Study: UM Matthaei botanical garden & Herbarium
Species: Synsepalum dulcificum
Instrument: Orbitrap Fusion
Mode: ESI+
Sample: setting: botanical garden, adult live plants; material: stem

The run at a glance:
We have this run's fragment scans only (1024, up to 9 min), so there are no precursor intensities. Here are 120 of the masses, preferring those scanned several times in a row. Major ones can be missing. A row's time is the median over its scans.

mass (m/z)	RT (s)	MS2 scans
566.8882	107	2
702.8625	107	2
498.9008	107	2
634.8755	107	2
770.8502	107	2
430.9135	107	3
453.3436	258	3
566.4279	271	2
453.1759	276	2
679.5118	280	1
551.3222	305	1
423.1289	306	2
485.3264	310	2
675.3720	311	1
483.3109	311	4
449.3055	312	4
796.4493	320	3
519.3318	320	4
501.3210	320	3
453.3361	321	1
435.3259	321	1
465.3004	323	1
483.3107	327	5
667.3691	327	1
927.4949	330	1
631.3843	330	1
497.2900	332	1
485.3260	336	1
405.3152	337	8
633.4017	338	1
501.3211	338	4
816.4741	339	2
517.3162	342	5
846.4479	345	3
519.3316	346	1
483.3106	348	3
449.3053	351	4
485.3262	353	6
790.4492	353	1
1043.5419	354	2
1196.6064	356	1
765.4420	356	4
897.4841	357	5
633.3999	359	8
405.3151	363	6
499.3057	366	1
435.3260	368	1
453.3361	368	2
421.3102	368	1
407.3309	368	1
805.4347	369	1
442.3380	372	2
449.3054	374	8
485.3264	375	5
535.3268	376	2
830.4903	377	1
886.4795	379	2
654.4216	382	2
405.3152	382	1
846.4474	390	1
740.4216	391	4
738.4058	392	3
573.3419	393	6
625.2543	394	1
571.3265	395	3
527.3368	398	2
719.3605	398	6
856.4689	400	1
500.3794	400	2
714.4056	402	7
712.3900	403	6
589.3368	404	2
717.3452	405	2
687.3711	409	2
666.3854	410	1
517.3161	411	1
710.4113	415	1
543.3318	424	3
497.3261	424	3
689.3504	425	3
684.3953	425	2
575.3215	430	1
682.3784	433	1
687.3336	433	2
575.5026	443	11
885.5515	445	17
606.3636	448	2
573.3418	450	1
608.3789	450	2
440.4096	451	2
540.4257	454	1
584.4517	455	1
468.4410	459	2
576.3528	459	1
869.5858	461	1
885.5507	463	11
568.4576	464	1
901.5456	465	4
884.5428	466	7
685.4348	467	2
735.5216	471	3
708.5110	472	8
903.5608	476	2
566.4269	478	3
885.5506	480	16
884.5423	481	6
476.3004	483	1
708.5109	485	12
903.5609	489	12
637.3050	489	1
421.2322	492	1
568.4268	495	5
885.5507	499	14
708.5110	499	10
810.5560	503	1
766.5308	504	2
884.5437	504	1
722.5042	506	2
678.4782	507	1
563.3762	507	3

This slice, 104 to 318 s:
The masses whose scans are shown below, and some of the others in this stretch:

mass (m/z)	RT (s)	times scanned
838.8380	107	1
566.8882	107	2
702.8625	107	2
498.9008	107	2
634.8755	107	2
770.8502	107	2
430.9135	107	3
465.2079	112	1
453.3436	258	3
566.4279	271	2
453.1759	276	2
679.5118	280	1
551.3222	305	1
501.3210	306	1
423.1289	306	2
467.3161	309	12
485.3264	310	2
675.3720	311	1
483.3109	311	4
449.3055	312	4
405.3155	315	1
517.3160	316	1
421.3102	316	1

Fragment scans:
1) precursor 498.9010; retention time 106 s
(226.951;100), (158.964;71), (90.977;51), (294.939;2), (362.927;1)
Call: Reads as salt cluster ion.

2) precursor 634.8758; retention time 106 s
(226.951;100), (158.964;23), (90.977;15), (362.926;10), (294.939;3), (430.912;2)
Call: Reads as salt cluster ion.

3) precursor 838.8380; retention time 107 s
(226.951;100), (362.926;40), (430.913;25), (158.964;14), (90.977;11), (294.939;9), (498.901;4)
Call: Reads as salt cluster ion. A better scan would help confirm this.

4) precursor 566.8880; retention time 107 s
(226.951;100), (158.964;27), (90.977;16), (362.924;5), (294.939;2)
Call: Reads as salt cluster ion.

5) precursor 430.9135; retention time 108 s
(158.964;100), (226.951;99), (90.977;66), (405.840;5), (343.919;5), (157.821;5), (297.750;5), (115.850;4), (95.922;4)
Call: Reads as salt cluster ion.

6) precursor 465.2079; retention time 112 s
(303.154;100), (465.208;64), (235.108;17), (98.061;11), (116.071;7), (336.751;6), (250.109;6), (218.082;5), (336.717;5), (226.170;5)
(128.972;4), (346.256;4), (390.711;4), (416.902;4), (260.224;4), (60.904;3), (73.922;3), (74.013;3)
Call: Tentatively COC1=C(NC(CCC(N)=O)COC2OC(CO)C(O)C(O)C2O)CC(O)(CO)CC1=O or a related isomer (C19H32N2O11, [M+H]+).
Peak assignments: m/z 465.208 precursor; m/z 303.154 C13H23N2O6+ (C6H10O5 lost); m/z 250.109 C13H16NO4+; m/z 235.108 C12H15N2O3+; m/z 218.082 C12H12NO3+; m/z 116.071 C5H10NO2+; m/z 98.061 C5H8NO+
Candidates for C19H32N2O11 [M+H]+, with the chance of each: COC1=C(NC(CCC(N)=O)COC2OC(CO)C(O)C(O)C2O)CC(O)(CO)CC1=O: 0.38; COC1=C(NC(CCC(N)=O)COC2C(CO)OC(O)C(O)C2O)CC(O)(CO)CC1=O: 0.18; COC1=C(NC(CO)CCC(N)=O)CC(CO)(OC2C(CO)OC(O)C(O)C2O)CC1=O: 0.03; none of these: 0.41

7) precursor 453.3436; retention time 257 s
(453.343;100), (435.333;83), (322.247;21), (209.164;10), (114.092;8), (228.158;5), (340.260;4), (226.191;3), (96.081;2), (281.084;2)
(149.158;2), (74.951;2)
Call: Tentatively O=C1CCCCCNC(=O)CCCCCNC(=O)CCCCCNC(=O)CCCCCN1 (C24H44N4O4, [M+H]+).
Peak assignments: m/z 453.343 precursor; m/z 435.333 C24H43N4O3+ (H2O lost); m/z 340.260 C18H34N3O3+ (C6H11NO lost); m/z 114.092 C6H12NO+
Candidates for C24H44N4O4 [M+H]+, with the chance of each: O=C1CCCCCNC(=O)CCCCCNC(=O)CCCCCNC(=O)CCCCCN1: 0.63; none of these: 0.37

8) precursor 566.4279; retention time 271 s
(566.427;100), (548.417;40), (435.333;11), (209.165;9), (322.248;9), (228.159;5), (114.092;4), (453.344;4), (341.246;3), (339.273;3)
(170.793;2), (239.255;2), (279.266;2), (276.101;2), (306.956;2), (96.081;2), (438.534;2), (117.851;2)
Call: Tentatively O=C1CCCCCNC(=O)CCCCCNC(=O)CCCCCNC(=O)CCCCCNC(=O)CCCCCN1 (C30H55N5O5, [M+H]+).
Peak assignments: m/z 566.427 precursor; m/z 548.417 C30H54N5O4+ (H2O lost); m/z 453.344 C24H45N4O4+ (C6H11NO lost); m/z 435.333 C24H43N4O3+ (C6H13NO2 lost); m/z 322.248 C18H32N3O2+; m/z 276.101 C18H14NO2+; m/z 228.159 C12H22NO3+; m/z 209.165 C12H21N2O+; m/z 114.092 C6H12NO+; m/z 96.081 C6H10N+
Candidates for C30H55N5O5 [M+H]+, with the chance of each: O=C1CCCCCNC(=O)CCCCCNC(=O)CCCCCNC(=O)CCCCCNC(=O)CCCCCN1: 0.55; none of these: 0.45

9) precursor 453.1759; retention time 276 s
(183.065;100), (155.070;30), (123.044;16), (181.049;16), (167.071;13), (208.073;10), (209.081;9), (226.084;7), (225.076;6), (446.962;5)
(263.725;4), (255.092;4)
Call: Ion formula C22H29O10+; adduct and structure open.
Peak assignments: m/z 225.076 C11H13O5+; m/z 209.081 C11H13O4+; m/z 183.065 C9H11O4+; m/z 181.049 C9H9O4+; m/z 167.071 C9H11O3+; m/z 155.070 C8H11O3+; m/z 123.044 C7H7O2+

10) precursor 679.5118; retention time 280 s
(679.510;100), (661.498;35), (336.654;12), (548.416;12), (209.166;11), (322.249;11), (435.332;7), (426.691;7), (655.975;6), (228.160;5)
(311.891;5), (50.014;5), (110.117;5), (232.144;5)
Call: Tentative composition C36H67N6O6+. A better scan would help confirm this.

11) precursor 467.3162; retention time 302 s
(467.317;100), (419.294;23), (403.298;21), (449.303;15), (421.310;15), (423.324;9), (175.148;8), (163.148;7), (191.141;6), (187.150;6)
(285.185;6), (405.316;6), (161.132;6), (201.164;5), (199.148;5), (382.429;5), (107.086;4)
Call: Ion formula C30H43O4+; adduct and structure open.
Peak assignments: m/z 467.317 precursor; m/z 449.303 C30H41O3+ (H2O lost); m/z 421.310 C29H41O2+ (CH2O2 lost); m/z 419.294 C29H39O2+ (CH4O2 lost); m/z 405.316 C29H41O+ (CH2O3 lost); m/z 403.298 C29H39O+ (CH2O2 + H2O lost); m/z 285.185 C19H25O2+ (C11H18O2 lost); m/z 199.148 C15H19+; m/z 161.132 C12H17+; m/z 107.086 C8H11+

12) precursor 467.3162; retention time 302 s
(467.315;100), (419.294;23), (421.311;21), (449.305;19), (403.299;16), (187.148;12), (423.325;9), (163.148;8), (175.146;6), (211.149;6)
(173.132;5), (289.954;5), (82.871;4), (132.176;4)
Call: Ion formula C30H43O4+; adduct and structure open.
Peak assignments: m/z 467.315 precursor; m/z 449.305 C30H41O3+ (H2O lost); m/z 423.325 C29H43O2+ (CO2 lost); m/z 421.311 C29H41O2+ (CH2O2 lost); m/z 419.294 C29H39O2+ (CH4O2 lost); m/z 403.299 C29H39O+ (CH2O2 + H2O lost); m/z 211.149 C16H19+

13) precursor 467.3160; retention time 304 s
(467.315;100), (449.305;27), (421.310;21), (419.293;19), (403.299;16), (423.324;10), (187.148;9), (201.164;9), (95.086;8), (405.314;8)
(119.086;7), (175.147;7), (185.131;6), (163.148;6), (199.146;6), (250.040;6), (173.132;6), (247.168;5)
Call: Ion formula C30H43O4+; adduct and structure open.
Peak assignments: m/z 467.315 precursor; m/z 449.305 C30H41O3+ (H2O lost); m/z 421.310 C29H41O2+ (CH2O2 lost); m/z 419.293 C29H39O2+ (CH4O2 lost); m/z 405.314 C29H41O+ (CH2O3 lost); m/z 403.299 C29H39O+ (CH2O2 + H2O lost); m/z 119.086 C9H11+; m/z 95.086 C7H11+

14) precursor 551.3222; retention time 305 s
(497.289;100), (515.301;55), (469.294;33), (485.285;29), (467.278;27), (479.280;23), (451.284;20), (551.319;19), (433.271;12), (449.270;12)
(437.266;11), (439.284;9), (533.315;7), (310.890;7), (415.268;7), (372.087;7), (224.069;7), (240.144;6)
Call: C30H47O9+; most likely C30H46O9 as [M+H]+. No structure assigned.
Peak assignments: m/z 551.319 precursor; m/z 515.301 C30H43O7+ (2 H2O lost); m/z 497.289 C30H41O6+ (3 H2O lost); m/z 479.280 C30H39O5+; m/z 469.294 C29H41O5+; m/z 467.278 C29H39O5+; m/z 451.284 C29H39O4+; m/z 449.270 C29H37O4+; m/z 439.284 C28H39O4+; m/z 415.268 C22H39O7+ (C8H8O2 lost)

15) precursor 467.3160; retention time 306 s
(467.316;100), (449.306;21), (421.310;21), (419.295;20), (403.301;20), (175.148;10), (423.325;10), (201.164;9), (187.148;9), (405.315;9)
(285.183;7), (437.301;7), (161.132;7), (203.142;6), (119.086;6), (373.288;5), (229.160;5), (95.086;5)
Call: Ion formula C30H43O4+; adduct and structure open.
Peak assignments: m/z 467.316 precursor; m/z 449.306 C30H41O3+ (H2O lost); m/z 423.325 C29H43O2+ (CO2 lost); m/z 421.310 C29H41O2+ (CH2O2 lost); m/z 419.295 C29H39O2+ (CH4O2 lost); m/z 405.315 C29H41O+ (CH2O3 lost); m/z 403.301 C29H39O+ (CH2O2 + H2O lost); m/z 373.288 C28H37+ (C2H6O4 lost); m/z 229.160 C16H21O+; m/z 203.142 C14H19O+; m/z 161.132 C12H17+; m/z 119.086 C9H11+; m/z 95.086 C7H11+

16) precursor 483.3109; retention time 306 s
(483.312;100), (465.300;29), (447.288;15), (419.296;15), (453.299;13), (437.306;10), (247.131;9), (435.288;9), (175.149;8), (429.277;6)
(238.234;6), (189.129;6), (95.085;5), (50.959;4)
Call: Ion formula C30H43O5+; adduct and structure open.
Peak assignments: m/z 483.312 precursor; m/z 465.300 C30H41O4+ (H2O lost); m/z 453.299 C29H41O4+ (CH2O lost); m/z 447.288 C30H39O3+ (2 H2O lost); m/z 437.306 C29H41O3+ (CH2O2 lost); m/z 435.288 C29H39O3+ (CH4O2 lost); m/z 429.277 C30H37O2+ (3 H2O lost); m/z 419.296 C29H39O2+ (CH2O2 + H2O lost); m/z 189.129 C13H17O+; m/z 95.085 C7H11+

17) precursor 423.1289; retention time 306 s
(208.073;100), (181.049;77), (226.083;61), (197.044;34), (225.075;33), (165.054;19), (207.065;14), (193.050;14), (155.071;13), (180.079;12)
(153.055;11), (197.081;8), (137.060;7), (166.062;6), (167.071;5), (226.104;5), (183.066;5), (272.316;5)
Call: Tentatively COc1cc(C(=O)C(CO)Oc2c(OC)cc(C(=O)O)cc2OC)cc(OC)c1O or a related isomer (C20H22O10, [M+H]+).
Peak assignments: m/z 226.083 C11H14O5+•; m/z 225.075 C11H13O5+ (C9H10O5 lost); m/z 208.073 C11H12O4+•; m/z 207.065 C11H11O4+; m/z 197.081 C10H13O4+; m/z 197.044 C9H9O5+; m/z 193.050 C10H9O4+; m/z 183.066 C9H11O4+; m/z 181.049 C9H9O4+; m/z 180.079 C10H12O3+•; m/z 167.071 C9H11O3+; m/z 165.054 C9H9O3+; m/z 155.071 C8H11O3+; m/z 153.055 C8H9O3+; m/z 137.060 C8H9O2+
Candidates for C20H22O10 [M+H]+, with the chance of each: COc1cc(C(=O)C(CO)Oc2c(OC)cc(C(=O)O)cc2OC)cc(OC)c1O: 0.46; none of these: 0.54

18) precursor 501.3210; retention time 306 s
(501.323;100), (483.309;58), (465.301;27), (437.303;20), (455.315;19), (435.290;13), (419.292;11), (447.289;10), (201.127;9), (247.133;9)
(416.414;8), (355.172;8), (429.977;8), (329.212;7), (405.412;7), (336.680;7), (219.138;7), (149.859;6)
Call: Ion formula C30H45O6+; adduct and structure open.
Peak assignments: m/z 501.323 precursor; m/z 483.309 C30H43O5+ (H2O lost); m/z 465.301 C30H41O4+ (2 H2O lost); m/z 455.315 C29H43O4+ (CH2O2 lost); m/z 447.289 C30H39O3+ (3 H2O lost); m/z 435.290 C29H39O3+; m/z 329.212 C21H29O3+ (C9H16O3 lost); m/z 247.133 C15H19O3+; m/z 219.138 C14H19O2+; m/z 201.127 C14H17O+

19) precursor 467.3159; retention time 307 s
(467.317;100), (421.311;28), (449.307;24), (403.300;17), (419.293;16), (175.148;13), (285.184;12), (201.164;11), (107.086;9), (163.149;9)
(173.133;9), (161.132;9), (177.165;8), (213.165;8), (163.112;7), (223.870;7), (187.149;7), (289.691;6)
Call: Ion formula C30H43O4+; adduct and structure open.
Peak assignments: m/z 467.317 precursor; m/z 449.307 C30H41O3+ (H2O lost); m/z 421.311 C29H41O2+ (CH2O2 lost); m/z 419.293 C29H39O2+ (CH4O2 lost); m/z 403.300 C29H39O+ (CH2O2 + H2O lost); m/z 285.184 C19H25O2+ (C11H18O2 lost); m/z 213.165 C16H21+; m/z 163.112 C11H15O+; m/z 161.132 C12H17+; m/z 107.086 C8H11+

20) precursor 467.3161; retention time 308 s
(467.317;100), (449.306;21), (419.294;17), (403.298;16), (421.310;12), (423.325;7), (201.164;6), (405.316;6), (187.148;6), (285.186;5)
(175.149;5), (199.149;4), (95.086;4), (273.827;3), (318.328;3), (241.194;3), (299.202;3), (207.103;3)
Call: Ion formula C30H43O4+; adduct and structure open.
Peak assignments: m/z 467.317 precursor; m/z 449.306 C30H41O3+ (H2O lost); m/z 423.325 C29H43O2+ (CO2 lost); m/z 421.310 C29H41O2+ (CH2O2 lost); m/z 419.294 C29H39O2+ (CH4O2 lost); m/z 405.316 C29H41O+ (CH2O3 lost); m/z 299.202 C20H27O2+ (C10H16O2 lost); m/z 285.186 C19H25O2+ (C11H18O2 lost); m/z 241.194 C18H25+; m/z 199.149 C15H19+; m/z 95.086 C7H11+

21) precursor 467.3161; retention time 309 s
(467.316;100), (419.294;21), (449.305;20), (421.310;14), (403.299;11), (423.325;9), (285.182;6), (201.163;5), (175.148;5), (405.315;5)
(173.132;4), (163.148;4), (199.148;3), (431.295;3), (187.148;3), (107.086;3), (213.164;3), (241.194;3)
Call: Ion formula C30H43O4+; adduct and structure open.
Peak assignments: m/z 467.316 precursor; m/z 449.305 C30H41O3+ (H2O lost); m/z 431.295 C30H39O2+ (2 H2O lost); m/z 423.325 C29H43O2+ (CO2 lost); m/z 421.310 C29H41O2+ (CH2O2 lost); m/z 419.294 C29H39O2+ (CH4O2 lost); m/z 405.315 C29H41O+ (CH2O3 lost); m/z 403.299 C29H39O+ (CH2O2 + H2O lost); m/z 213.164 C16H21+; m/z 199.148 C15H19+; m/z 107.086 C8H11+

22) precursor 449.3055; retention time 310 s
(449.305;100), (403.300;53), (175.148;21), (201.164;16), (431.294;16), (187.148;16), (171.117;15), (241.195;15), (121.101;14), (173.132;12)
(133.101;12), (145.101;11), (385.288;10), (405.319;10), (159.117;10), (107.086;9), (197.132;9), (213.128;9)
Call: Ion formula C30H41O3+; adduct and structure open.
Peak assignments: m/z 449.305 precursor; m/z 431.294 C30H39O2+ (H2O lost); m/z 403.300 C29H39O+ (CH2O2 lost); m/z 385.288 C29H37+ (CH2O2 + H2O lost); m/z 241.195 C18H25+; m/z 213.128 C15H17O+; m/z 171.117 C13H15+; m/z 159.117 C12H15+; m/z 145.101 C11H13+; m/z 133.101 C10H13+; m/z 121.101 C9H13+; m/z 107.086 C8H11+

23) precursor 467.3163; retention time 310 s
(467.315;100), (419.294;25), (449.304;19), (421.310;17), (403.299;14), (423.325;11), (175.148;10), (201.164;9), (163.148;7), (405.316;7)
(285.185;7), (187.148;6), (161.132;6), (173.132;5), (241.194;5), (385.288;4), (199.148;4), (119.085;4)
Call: Ion formula C30H43O4+; adduct and structure open.
Peak assignments: m/z 467.315 precursor; m/z 449.304 C30H41O3+ (H2O lost); m/z 423.325 C29H43O2+ (CO2 lost); m/z 421.310 C29H41O2+ (CH2O2 lost); m/z 419.294 C29H39O2+ (CH4O2 lost); m/z 405.316 C29H41O+ (CH2O3 lost); m/z 403.299 C29H39O+ (CH2O2 + H2O lost); m/z 385.288 C29H37+; m/z 285.185 C19H25O2+ (C11H18O2 lost); m/z 241.194 C18H25+; m/z 199.148 C15H19+; m/z 161.132 C12H17+; m/z 119.085 C9H11+

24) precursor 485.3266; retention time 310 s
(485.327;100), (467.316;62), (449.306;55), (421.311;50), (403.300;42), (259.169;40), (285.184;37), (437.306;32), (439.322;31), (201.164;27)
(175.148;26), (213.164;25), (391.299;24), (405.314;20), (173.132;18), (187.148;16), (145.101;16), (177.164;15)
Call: Ion formula C30H45O5+; adduct and structure open.
Peak assignments: m/z 485.327 precursor; m/z 467.316 C30H43O4+ (H2O lost); m/z 449.306 C30H41O3+ (2 H2O lost); m/z 439.322 C29H43O3+ (CH2O2 lost); m/z 437.306 C29H41O3+ (CH4O2 lost); m/z 421.311 C29H41O2+ (CH2O2 + H2O lost); m/z 405.314 C29H41O+ (CH4O4 lost); m/z 403.300 C29H39O+; m/z 391.299 C28H39O+ (C2H6O4 lost); m/z 285.184 C19H25O2+; m/z 259.169 C17H23O2+; m/z 213.164 C16H21+; m/z 145.101 C11H13+

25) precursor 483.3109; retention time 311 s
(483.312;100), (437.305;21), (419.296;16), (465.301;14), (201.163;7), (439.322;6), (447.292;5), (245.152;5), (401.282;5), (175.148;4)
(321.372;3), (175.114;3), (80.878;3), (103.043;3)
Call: Ion formula C30H43O5+; adduct and structure open. Another ion of the same compound would help confirm this.
Peak assignments: m/z 483.312 precursor; m/z 465.301 C30H41O4+ (H2O lost); m/z 447.292 C30H39O3+ (2 H2O lost); m/z 439.322 C29H43O3+ (CO2 lost); m/z 437.305 C29H41O3+ (CH2O2 lost); m/z 419.296 C29H39O2+ (CH2O2 + H2O lost); m/z 401.282 C29H37O+

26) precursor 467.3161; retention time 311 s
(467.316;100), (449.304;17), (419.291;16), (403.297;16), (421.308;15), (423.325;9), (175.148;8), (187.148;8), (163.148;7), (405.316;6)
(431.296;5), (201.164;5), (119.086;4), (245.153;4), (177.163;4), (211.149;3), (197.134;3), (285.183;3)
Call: Ion formula C30H43O4+; adduct and structure open.
Peak assignments: m/z 467.316 precursor; m/z 449.304 C30H41O3+ (H2O lost); m/z 431.296 C30H39O2+ (2 H2O lost); m/z 423.325 C29H43O2+ (CO2 lost); m/z 405.316 C29H41O+ (CH2O3 lost); m/z 245.153 C16H21O2+; m/z 211.149 C16H19+; m/z 119.086 C9H11+

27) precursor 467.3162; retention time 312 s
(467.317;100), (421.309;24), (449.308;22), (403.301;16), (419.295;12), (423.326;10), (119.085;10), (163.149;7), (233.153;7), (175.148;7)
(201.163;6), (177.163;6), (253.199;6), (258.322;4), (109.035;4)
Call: Ion formula C30H43O4+; adduct and structure open.
Peak assignments: m/z 467.317 precursor; m/z 449.308 C30H41O3+ (H2O lost); m/z 423.326 C29H43O2+ (CO2 lost); m/z 421.309 C29H41O2+ (CH2O2 lost); m/z 419.295 C29H39O2+ (CH4O2 lost); m/z 403.301 C29H39O+ (CH2O2 + H2O lost); m/z 233.153 C15H21O2+; m/z 119.085 C9H11+

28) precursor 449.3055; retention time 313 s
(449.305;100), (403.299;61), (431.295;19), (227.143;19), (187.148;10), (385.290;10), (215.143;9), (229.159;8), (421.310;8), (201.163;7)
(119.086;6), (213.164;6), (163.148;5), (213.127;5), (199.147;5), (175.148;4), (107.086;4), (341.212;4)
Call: Ion formula C30H41O3+; adduct and structure open.
Peak assignments: m/z 449.305 precursor; m/z 431.295 C30H39O2+ (H2O lost); m/z 421.310 C29H41O2+ (CO lost); m/z 403.299 C29H39O+ (CH2O2 lost); m/z 385.290 C29H37+ (CH2O2 + H2O lost); m/z 341.212 C22H29O3+ (C8H12 lost); m/z 229.159 C16H21O+; m/z 227.143 C16H19O+; m/z 215.143 C15H19O+; m/z 213.164 C16H21+; m/z 213.127 C15H17O+; m/z 119.086 C9H11+; m/z 107.086 C8H11+

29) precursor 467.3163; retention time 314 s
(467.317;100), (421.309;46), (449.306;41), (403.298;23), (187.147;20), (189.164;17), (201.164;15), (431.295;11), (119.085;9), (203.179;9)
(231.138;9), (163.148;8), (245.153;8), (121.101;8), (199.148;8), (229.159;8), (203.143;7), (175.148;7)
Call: Ion formula C30H43O4+; adduct and structure open.
Peak assignments: m/z 467.317 precursor; m/z 449.306 C30H41O3+ (H2O lost); m/z 431.295 C30H39O2+ (2 H2O lost); m/z 421.309 C29H41O2+ (CH2O2 lost); m/z 403.298 C29H39O+ (CH2O2 + H2O lost); m/z 245.153 C16H21O2+; m/z 231.138 C15H19O2+; m/z 229.159 C16H21O+; m/z 203.179 C15H23+; m/z 203.143 C14H19O+; m/z 199.148 C15H19+; m/z 121.101 C9H13+; m/z 119.085 C9H11+

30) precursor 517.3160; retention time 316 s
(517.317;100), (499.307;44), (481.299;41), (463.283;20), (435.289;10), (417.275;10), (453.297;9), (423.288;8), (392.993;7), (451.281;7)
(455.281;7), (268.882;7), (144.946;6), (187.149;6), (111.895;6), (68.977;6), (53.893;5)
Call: Ion formula C30H45O7+; adduct and structure open. A better scan would help confirm this.

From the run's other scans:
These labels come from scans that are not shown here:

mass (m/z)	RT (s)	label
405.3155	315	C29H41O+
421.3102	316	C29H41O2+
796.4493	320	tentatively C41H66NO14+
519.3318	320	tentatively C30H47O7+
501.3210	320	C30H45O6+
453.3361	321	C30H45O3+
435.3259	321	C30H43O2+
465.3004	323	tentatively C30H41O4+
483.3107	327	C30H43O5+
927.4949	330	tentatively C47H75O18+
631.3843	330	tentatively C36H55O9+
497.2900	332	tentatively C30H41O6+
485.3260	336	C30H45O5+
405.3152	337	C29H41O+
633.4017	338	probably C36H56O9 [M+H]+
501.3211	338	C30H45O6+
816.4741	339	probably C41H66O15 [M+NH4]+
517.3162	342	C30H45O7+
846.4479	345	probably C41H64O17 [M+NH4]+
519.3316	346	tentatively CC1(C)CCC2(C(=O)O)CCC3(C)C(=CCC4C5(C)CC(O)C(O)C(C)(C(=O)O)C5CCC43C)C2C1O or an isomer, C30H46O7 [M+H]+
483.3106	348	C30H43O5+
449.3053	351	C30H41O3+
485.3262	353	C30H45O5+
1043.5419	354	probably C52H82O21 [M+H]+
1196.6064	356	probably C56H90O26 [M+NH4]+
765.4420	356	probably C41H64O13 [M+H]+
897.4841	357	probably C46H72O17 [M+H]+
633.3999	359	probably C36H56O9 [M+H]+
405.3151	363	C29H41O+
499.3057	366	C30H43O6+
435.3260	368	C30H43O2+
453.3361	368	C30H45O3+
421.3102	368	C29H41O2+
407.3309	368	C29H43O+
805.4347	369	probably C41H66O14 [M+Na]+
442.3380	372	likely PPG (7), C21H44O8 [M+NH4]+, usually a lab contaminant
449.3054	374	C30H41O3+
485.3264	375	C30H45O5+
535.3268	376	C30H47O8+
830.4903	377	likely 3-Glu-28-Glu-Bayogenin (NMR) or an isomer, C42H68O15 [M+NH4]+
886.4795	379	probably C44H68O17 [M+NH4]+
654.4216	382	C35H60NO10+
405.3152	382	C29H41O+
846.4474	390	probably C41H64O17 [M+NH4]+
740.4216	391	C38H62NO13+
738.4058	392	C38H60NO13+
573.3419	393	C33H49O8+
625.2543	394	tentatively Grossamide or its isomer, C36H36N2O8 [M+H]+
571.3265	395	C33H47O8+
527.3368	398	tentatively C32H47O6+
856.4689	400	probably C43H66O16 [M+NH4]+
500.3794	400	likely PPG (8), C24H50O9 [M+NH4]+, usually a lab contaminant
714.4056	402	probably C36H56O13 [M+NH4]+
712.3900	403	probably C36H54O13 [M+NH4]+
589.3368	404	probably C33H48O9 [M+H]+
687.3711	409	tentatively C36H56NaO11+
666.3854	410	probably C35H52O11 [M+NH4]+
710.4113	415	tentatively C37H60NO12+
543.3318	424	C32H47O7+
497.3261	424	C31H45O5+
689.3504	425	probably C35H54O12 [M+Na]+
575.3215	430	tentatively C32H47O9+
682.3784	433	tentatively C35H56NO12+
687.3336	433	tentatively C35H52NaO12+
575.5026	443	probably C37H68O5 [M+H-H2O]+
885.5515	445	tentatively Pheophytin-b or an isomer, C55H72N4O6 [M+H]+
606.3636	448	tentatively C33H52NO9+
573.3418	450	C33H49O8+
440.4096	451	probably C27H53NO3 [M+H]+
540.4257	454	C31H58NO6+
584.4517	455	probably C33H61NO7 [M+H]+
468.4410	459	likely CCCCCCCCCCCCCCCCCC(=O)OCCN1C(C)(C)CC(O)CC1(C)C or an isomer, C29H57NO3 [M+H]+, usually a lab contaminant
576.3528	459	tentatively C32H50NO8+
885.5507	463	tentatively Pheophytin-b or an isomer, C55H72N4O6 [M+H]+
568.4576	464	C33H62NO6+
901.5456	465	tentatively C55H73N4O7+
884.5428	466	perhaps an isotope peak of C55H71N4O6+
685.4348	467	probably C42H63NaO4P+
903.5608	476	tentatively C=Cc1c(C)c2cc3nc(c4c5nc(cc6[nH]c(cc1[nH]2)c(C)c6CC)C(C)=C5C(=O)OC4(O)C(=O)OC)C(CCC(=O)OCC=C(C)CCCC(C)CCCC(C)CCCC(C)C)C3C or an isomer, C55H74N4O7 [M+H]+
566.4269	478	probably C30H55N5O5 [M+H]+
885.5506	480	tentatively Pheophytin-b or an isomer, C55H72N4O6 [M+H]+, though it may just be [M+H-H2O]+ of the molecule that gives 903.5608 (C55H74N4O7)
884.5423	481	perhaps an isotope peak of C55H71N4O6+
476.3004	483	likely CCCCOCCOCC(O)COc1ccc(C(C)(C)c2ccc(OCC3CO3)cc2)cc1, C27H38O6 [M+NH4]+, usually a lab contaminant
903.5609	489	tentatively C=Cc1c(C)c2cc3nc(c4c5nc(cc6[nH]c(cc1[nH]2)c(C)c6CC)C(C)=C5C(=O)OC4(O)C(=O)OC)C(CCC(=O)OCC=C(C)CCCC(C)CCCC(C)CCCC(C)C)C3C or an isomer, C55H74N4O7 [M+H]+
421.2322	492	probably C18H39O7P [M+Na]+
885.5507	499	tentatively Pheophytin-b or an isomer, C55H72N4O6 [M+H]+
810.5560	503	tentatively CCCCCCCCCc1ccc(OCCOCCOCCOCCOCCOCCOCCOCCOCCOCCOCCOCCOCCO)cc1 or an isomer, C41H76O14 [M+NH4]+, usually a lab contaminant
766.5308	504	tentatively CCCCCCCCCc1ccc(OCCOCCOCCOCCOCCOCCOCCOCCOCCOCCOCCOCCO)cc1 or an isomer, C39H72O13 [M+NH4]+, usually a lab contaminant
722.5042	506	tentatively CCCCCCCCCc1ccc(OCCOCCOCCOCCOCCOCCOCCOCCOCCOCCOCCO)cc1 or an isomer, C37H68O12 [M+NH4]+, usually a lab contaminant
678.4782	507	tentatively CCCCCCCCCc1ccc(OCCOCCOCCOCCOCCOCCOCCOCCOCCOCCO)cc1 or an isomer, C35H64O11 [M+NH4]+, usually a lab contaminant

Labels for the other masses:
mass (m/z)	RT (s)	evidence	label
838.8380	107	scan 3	probably a salt cluster ion
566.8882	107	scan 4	probably a salt cluster ion
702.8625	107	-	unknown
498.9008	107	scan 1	probably a salt cluster ion
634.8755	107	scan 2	probably a salt cluster ion
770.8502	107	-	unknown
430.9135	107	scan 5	probably a salt cluster ion
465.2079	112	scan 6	tentatively COC1=C(NC(CCC(N)=O)COC2OC(CO)C(O)C(O)C2O)CC(O)(CO)CC1=O or an isomer, C19H32N2O11 [M+H]+
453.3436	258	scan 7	tentatively O=C1CCCCCNC(=O)CCCCCNC(=O)CCCCCNC(=O)CCCCCN1, C24H44N4O4 [M+H]+, usually a lab contaminant
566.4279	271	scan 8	tentatively O=C1CCCCCNC(=O)CCCCCNC(=O)CCCCCNC(=O)CCCCCNC(=O)CCCCCN1, C30H55N5O5 [M+H]+, usually a lab contaminant
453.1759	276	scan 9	C22H29O10+
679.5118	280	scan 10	tentatively C36H67N6O6+
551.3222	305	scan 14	probably C30H46O9 [M+H]+
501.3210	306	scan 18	C30H45O6+
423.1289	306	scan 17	tentatively COc1cc(C(=O)C(CO)Oc2c(OC)cc(C(=O)O)cc2OC)cc(OC)c1O or an isomer, C20H22O10 [M+H]+
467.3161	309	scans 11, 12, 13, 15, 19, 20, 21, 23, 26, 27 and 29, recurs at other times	C30H43O4+ (perhaps background, or a peak's tail)
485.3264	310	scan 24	C30H45O5+
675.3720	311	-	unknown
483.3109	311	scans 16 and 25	C30H43O5+
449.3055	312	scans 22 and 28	C30H41O3+
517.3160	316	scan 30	probably C30H45O7+
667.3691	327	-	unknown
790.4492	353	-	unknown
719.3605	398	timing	probably [M+Na]+ of the molecule that gives 714.4056 (C36H56O13)
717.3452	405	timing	probably [M+Na]+ of the molecule that gives 712.3900 (C36H54O13)
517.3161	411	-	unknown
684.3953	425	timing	probably [M+NH4]+ of the molecule that gives 689.3504 (C35H54O12)
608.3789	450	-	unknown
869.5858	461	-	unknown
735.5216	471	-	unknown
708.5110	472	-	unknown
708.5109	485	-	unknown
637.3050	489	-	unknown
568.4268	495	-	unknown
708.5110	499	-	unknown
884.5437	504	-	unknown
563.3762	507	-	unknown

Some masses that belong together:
- At 402 s, 2 masses probably come from one molecule, C36H56O13: 714.4056 [M+NH4]+ and 719.3605 [M+Na]+.
- At 403 s, 2 masses probably come from one molecule, C36H54O13: 712.3900 [M+NH4]+ and 717.3452 [M+Na]+.
- At 425 s, 2 masses probably come from one molecule, C35H54O12: 689.3504 [M+Na]+ and 684.3953 [M+NH4]+.